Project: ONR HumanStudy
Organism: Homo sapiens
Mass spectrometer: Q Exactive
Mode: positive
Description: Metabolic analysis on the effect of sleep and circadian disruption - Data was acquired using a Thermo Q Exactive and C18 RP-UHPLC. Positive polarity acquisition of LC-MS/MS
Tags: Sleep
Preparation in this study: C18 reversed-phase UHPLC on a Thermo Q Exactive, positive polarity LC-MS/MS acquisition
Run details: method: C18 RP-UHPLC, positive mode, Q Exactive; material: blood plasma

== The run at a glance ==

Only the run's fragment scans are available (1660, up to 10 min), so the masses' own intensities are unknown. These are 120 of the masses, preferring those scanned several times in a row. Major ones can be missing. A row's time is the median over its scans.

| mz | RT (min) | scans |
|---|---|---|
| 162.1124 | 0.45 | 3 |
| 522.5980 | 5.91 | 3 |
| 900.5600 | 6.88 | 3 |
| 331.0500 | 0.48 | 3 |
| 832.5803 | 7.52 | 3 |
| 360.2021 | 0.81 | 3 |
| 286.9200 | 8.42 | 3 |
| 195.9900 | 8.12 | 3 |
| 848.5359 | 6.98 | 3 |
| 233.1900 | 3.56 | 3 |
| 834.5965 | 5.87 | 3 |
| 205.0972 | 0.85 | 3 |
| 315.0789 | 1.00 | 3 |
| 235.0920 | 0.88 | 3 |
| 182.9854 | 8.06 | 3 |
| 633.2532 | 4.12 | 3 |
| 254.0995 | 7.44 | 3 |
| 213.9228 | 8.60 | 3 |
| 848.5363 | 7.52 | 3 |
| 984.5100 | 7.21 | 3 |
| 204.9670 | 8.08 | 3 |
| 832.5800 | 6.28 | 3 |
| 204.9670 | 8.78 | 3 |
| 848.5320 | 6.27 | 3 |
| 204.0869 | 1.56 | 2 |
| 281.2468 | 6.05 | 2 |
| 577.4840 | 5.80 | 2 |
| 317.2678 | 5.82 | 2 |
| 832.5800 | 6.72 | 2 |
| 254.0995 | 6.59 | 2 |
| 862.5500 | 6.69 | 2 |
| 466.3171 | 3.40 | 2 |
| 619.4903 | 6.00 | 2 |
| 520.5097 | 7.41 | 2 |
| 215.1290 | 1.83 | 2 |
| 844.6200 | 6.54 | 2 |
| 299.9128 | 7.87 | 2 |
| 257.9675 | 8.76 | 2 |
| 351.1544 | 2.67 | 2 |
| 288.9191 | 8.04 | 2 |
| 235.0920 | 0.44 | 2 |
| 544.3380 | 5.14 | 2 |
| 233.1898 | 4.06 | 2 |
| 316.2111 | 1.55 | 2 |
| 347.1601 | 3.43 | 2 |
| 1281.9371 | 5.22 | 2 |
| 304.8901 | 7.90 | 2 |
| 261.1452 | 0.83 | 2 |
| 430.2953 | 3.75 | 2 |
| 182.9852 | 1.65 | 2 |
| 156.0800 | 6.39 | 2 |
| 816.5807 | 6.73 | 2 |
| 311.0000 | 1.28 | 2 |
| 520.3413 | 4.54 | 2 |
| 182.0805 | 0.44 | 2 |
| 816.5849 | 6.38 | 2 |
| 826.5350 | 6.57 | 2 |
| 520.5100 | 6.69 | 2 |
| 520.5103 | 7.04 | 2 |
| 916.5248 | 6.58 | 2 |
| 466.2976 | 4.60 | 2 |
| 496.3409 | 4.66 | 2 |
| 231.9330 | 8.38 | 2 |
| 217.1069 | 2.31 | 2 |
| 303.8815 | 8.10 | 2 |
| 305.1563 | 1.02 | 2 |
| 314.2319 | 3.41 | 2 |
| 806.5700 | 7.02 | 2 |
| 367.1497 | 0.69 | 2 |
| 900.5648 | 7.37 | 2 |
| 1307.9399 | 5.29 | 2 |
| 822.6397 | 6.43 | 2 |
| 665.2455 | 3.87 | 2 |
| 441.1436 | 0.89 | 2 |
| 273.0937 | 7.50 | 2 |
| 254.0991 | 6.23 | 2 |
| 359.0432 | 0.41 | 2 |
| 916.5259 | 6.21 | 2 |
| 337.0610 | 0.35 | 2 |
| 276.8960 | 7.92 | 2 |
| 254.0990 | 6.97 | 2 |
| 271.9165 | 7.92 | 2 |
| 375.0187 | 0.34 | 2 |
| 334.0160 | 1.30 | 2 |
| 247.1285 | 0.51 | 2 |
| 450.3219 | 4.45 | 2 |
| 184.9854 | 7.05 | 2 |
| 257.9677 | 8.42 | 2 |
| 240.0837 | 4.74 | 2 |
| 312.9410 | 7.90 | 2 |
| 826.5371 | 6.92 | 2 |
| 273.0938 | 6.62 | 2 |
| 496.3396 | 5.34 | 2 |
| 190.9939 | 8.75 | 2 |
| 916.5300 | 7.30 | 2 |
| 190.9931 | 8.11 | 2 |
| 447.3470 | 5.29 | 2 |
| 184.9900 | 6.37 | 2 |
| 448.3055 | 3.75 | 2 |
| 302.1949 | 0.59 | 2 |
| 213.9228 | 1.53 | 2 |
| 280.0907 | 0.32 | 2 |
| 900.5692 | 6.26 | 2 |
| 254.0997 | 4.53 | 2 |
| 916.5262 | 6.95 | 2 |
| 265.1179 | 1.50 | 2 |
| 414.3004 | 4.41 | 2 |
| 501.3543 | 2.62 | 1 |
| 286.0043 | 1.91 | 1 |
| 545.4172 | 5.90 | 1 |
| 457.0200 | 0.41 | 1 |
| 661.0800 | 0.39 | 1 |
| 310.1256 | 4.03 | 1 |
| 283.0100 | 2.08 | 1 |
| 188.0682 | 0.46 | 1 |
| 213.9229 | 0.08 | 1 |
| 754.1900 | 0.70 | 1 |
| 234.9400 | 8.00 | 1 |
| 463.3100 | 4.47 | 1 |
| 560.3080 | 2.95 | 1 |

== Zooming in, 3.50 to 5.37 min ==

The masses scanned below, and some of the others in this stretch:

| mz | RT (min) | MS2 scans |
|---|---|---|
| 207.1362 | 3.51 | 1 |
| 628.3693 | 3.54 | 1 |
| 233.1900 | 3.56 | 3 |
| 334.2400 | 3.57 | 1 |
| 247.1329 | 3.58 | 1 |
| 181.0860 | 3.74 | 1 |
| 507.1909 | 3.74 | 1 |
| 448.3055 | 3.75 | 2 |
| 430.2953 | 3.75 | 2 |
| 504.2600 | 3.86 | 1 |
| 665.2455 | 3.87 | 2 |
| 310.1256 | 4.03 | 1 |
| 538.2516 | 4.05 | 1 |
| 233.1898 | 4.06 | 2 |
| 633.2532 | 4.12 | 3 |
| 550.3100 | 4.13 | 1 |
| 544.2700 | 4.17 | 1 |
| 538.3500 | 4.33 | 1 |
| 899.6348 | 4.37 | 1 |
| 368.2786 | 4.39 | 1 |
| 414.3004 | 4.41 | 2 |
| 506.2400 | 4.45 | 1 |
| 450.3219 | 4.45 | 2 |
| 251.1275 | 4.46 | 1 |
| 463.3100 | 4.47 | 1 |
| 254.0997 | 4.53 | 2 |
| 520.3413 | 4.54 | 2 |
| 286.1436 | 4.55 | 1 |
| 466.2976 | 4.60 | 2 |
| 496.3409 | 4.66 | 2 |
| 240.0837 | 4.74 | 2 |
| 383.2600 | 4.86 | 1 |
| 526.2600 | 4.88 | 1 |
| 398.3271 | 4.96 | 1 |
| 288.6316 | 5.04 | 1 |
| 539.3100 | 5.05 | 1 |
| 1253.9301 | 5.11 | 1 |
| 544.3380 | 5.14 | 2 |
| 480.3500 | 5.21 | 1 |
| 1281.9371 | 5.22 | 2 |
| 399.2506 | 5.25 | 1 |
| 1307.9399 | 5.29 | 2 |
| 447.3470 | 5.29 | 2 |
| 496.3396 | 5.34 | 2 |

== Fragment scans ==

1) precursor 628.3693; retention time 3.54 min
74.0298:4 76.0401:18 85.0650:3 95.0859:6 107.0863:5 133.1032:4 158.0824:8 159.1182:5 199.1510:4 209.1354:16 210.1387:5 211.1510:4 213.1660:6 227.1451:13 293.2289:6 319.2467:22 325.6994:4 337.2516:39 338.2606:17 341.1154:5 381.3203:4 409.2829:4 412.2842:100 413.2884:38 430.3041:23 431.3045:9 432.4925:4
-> Ion C32H54NO11+, likely [M+H]+ of C32H53NO11; structure open. Class: Steroids and steroid derivatives.
Candidates for C32H53NO11 [M+H]+, with the chance of each:
CC(CCC(=O)NCC(=O)O)C1CCC2C3C(O)CC4CC(OC5OC(CO)C(O)C(O)C5O)CCC4(C)C3CC(O)C12C (in silico) (0.18)
something else (0.82)
Fragment ions:
412.2842: C23H40O6+•
341.1154: C23H17O3+
338.2606: C24H34O+•
337.2516: C24H33O+
319.2467: C17H35O5+
107.0863: C8H11+
95.0859: C7H11+
76.0401: C2H6NO2+

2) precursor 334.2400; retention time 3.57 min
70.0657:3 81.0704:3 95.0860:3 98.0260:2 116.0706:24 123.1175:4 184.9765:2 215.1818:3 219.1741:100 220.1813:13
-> Ion C20H32NO3+, likely [M+H]+ of C20H31NO3; structure open. Class: Carboxylic acids and derivatives.
Candidates for C20H31NO3 [M+H]+, with the chance of each:
CC(C)(C)c1cc(CN2CCCC2C(=O)O)cc(C(C)(C)C)c1O (in silico) (0.22)
something else (0.78)
Fragment ions:
220.1813: C15H24O+•
219.1741: C15H23O+
116.0706: C5H10NO2+

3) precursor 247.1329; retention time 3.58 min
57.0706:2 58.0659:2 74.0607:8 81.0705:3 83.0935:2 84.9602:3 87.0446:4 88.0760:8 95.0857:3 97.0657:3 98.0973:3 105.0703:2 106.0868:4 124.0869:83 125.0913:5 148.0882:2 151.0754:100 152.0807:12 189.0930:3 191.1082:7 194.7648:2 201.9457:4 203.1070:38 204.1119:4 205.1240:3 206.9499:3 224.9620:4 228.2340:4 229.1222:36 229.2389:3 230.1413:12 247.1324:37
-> Ion formula C15H19O3+; adduct and structure open.
Candidates for C15H20O4 [M+H-H2O]+, with the chance of each:
Gamma-CEHC, Cc1c(O)cc2c(c1C)OC(C)(CCC(=O)O)CC2 (0.38)
Cc1cc(O)c(C)c2c1OC(C)(CCC(=O)O)CC2 (0.11)
Cc1c(C)c2c(c(C)c1O)CCC(C)(CC(=O)O)O2 (0.03)
something else (0.48)
Fragment ions:
247.1324: C15H19O3+ (precursor)
229.1222: C15H17O2+
203.1070: C13H15O2+
151.0754: C9H11O2+

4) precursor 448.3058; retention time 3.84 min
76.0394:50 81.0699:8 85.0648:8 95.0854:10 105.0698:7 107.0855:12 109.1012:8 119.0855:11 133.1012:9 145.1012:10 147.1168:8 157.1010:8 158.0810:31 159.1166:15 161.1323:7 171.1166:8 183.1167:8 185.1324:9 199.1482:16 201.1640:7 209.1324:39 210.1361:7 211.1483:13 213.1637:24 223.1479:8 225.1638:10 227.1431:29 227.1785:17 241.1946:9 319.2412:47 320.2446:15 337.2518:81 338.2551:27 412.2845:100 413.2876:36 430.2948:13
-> Ion formula C26H42NO5+; adduct and structure open. Class: Steroids and steroid derivatives.
Fragment ions:
430.2948: C26H40NO4+
412.2845: C26H38NO3+
337.2518: C24H33O+
319.2412: C24H31+
241.1946: C18H25+
227.1785: C17H23+
227.1431: C16H19O+
225.1638: C17H21+
223.1479: C17H19+
213.1637: C16H21+
211.1483: C16H19+
209.1324: C16H17+
201.1640: C15H21+
199.1482: C15H19+
185.1324: C14H17+
183.1167: C14H15+
171.1166: C13H15+
161.1323: C12H17+
159.1166: C12H15+
158.0810: C7H12NO3+
157.1010: C12H13+
147.1168: C11H15+
145.1012: C11H13+
133.1012: C10H13+
119.0855: C9H11+
109.1012: C8H13+
107.0855: C8H11+
105.0698: C8H9+
95.0854: C7H11+
85.0648: C5H9O+
81.0699: C6H9+
76.0394: C2H6NO2+

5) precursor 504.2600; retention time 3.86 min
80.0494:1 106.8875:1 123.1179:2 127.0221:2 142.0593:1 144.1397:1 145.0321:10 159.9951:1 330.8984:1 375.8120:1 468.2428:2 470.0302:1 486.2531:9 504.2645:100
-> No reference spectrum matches. No confident formula. Fragments with one fitting formula: 123.1179 C9H15+, 80.0494 C5H6N+.

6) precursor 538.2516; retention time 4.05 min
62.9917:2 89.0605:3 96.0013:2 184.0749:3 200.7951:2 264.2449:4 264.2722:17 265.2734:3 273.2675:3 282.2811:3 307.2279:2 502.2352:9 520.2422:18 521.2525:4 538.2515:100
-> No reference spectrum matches. No confident formula. Mass differences fit H2O to 520.2422. Fragments with one fitting formula: 89.0605 C4H9O2+. Often a marker: 89.0605 (polyethylene glycol unit); isomers are possible.

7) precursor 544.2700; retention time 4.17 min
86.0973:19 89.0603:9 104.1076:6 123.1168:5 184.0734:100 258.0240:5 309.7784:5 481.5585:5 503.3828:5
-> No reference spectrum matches. No confident formula. Fragments with one fitting formula: 123.1168 C9H15+, 104.1076 C5H14NO+, 89.0603 C4H9O2+, 86.0973 C5H12N+.

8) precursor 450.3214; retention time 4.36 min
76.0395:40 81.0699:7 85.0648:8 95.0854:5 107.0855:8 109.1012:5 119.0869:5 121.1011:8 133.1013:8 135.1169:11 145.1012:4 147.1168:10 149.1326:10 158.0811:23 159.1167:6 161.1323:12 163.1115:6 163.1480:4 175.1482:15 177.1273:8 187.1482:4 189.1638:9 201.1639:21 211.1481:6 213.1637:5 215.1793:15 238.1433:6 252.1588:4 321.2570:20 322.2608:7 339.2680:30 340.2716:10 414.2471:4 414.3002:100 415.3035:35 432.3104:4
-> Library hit: Glycoursodeoxycholic acid; C26H43NO5; [M+H]+; CC(CCC(=O)NCC(=O)O)C1CCC2C3C(O)CC4CC(O)CCC4(C)C3CCC12C. Belongs to Lipids and lipid-like molecules > Steroids and steroid derivatives.
Fragment ions:
432.3104: C26H42NO4+
414.3002: C26H40NO3+
339.2680: C24H35O+
321.2570: C24H33+
252.1588: C14H22NO3+
238.1433: C13H20NO3+
215.1793: C16H23+
213.1637: C16H21+
211.1481: C16H19+
201.1639: C15H21+
189.1638: C14H21+
187.1482: C14H19+
177.1273: C12H17O+
175.1482: C13H19+
163.1480: C12H19+
163.1115: C11H15O+
161.1323: C12H17+
159.1167: C12H15+
158.0811: C7H12NO3+
149.1326: C11H17+
147.1168: C11H15+
145.1012: C11H13+
135.1169: C10H15+
133.1013: C10H13+
121.1011: C9H13+
109.1012: C8H13+
107.0855: C8H11+
95.0854: C7H11+
85.0648: C5H9O+
81.0699: C6H9+
76.0395: C2H6NO2+

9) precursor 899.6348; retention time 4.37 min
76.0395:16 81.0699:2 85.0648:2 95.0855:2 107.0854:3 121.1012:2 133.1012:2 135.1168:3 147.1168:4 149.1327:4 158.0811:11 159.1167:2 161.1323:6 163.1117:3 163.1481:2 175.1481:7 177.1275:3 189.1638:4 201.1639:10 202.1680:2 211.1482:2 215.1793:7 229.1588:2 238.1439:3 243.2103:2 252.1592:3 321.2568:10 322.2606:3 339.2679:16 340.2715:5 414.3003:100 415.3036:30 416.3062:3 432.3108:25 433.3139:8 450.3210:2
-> Appears at about the same time as scan 8, and together they fit one molecule, C26H43NO5, as [M+H]+ there and [2M+H]+ here. That would make the ion C52H87N2O10+.
Fragment ions:
432.3108: C26H42NO4+
414.3003: C26H40NO3+
339.2679: C24H35O+
321.2568: C24H33+
215.1793: C16H23+
201.1639: C15H21+
189.1638: C14H21+
175.1481: C13H19+
161.1323: C12H17+
158.0811: C7H12NO3+
76.0395: C2H6NO2+

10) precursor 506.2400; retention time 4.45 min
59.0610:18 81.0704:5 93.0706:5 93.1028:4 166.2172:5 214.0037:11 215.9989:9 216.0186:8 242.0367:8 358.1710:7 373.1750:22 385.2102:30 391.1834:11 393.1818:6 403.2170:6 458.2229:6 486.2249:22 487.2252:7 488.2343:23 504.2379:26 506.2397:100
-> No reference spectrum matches. No confident formula. Fragments with one fitting formula: 93.0706 C7H9+, 81.0704 C6H9+, 59.0610 C2H7N2+.

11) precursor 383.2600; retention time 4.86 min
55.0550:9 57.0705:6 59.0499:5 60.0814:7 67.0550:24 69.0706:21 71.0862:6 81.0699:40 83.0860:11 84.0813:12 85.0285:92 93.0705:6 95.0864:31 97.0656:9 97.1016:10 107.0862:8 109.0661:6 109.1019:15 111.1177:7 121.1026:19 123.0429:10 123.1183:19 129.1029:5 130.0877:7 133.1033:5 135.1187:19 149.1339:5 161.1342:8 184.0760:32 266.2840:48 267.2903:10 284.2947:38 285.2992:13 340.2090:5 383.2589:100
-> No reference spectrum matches. No confident formula. Fragments with one fitting formula: 129.1029 C6H13N2O+, 111.1177 C8H15+, 109.1019 C8H13+, 107.0862 C8H11+, 97.1016 C7H13+, 97.0656 C6H9O+, 95.0864 C7H11+, 93.0705 C7H9+, 85.0285 C4H5O2+, 84.0813 C5H10N+, 83.0860 C6H11+, 81.0699 C6H9+, 71.0862 C5H11+, 69.0706 C5H9+, 67.0550 C5H7+, 60.0814 C3H10N+, 59.0499 C3H7O+, 57.0705 C4H9+, 55.0550 C4H7+. Often a marker: 85.0285 (the acylcarnitine marker); isomers are possible.

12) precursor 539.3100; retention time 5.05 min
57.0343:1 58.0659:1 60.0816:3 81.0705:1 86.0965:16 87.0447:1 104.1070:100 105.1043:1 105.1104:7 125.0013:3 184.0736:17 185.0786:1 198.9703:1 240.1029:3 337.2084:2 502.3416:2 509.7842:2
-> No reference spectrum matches. No confident formula. Fragments with one fitting formula: 104.1070 C5H14NO+, 86.0965 C5H12N+. Often a marker: 104.1070 (choline); isomers are possible.

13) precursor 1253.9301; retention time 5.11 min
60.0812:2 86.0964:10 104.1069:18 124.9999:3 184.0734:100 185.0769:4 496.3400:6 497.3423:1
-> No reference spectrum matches. No confident formula. Fragments with one fitting formula: 104.1069 C5H14NO+, 86.0964 C5H12N+. Often a marker: 104.1069 (choline); isomers are possible.

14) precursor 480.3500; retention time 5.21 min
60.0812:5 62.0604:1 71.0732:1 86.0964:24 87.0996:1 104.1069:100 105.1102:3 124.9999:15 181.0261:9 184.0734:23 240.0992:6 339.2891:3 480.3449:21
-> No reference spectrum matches. No confident formula. Fragments with one fitting formula: 104.1069 C5H14NO+, 86.0964 C5H12N+. Often a marker: 104.1069 (choline); isomers are possible.

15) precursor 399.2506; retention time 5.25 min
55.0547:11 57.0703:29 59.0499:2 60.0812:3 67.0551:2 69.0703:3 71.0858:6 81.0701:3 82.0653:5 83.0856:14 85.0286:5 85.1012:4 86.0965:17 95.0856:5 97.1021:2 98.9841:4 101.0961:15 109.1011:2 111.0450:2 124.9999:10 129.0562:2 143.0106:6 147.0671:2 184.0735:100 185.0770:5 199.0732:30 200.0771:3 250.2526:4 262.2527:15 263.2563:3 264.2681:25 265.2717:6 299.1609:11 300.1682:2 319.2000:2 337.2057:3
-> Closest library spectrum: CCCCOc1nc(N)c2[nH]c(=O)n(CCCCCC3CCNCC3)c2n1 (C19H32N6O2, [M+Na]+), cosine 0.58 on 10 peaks; too weak to name it. No confident formula. Fragments with one fitting formula: 86.0965 C5H12N+, 85.0286 C4H5O2+, 83.0856 C6H11+, 71.0858 C5H11+, 57.0703 C4H9+, 55.0547 C4H7+.

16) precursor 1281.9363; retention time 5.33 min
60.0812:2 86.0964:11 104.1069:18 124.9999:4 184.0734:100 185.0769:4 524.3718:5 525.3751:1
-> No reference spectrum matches. No confident formula. Fragments with one fitting formula: 104.1069 C5H14NO+, 86.0964 C5H12N+. Often a marker: 104.1069 (choline); isomers are possible.

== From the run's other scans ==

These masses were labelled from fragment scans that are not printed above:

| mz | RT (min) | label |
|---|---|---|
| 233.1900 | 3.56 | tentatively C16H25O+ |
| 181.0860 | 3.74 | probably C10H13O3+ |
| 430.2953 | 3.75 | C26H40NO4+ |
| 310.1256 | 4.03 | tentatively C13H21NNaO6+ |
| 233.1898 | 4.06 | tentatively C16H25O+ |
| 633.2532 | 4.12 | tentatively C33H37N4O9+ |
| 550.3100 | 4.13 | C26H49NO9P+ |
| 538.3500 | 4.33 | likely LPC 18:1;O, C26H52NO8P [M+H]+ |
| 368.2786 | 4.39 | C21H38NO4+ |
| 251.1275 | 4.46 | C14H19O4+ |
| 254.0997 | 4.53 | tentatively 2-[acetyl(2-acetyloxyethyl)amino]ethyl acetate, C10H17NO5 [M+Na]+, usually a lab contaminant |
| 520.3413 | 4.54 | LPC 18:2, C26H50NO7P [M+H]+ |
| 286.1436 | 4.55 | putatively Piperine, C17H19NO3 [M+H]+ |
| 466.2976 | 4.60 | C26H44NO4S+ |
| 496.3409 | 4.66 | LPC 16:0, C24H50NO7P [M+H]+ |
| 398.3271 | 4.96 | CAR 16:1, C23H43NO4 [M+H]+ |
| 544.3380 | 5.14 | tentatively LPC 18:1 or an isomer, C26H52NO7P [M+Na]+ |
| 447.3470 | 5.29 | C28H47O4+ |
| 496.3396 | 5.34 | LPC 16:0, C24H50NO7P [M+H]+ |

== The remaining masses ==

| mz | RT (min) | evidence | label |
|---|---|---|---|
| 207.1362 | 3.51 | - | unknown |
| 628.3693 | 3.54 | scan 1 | probably C32H53NO11 [M+H]+ |
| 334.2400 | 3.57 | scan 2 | probably C20H31NO3 [M+H]+ |
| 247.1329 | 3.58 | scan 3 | C15H19O3+ |
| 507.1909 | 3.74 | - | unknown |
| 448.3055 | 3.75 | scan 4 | C26H42NO5+ |
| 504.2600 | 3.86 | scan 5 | unknown |
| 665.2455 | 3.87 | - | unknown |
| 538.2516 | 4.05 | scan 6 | unknown |
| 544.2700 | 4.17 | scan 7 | unknown |
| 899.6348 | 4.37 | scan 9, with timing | probably [2M+H]+ of the molecule that gives 450.3219 (putatively Glycoursodeoxycholic acid) |
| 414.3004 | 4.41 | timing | probably [M+H-2H2O]+ of the molecule that gives 450.3219 (putatively Glycoursodeoxycholic acid) |
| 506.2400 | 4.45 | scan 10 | unknown |
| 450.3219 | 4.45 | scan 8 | putatively Glycoursodeoxycholic acid, C26H43NO5 [M+H]+ |
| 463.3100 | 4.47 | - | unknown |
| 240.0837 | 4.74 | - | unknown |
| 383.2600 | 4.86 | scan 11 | unknown |
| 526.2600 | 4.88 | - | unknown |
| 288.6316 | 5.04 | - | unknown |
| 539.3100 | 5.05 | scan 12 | unknown |
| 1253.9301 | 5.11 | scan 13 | unknown |
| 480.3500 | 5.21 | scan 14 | unknown |
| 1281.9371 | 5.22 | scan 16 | unknown |
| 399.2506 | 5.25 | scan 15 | unknown |
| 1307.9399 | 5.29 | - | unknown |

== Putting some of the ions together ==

- At 4.45 min, 3 masses probably come from one molecule, putatively Glycoursodeoxycholic acid (C26H43NO5): 450.3219 [M+H]+, 414.3004 [M+H-2H2O]+ and 899.6348 [2M+H]+.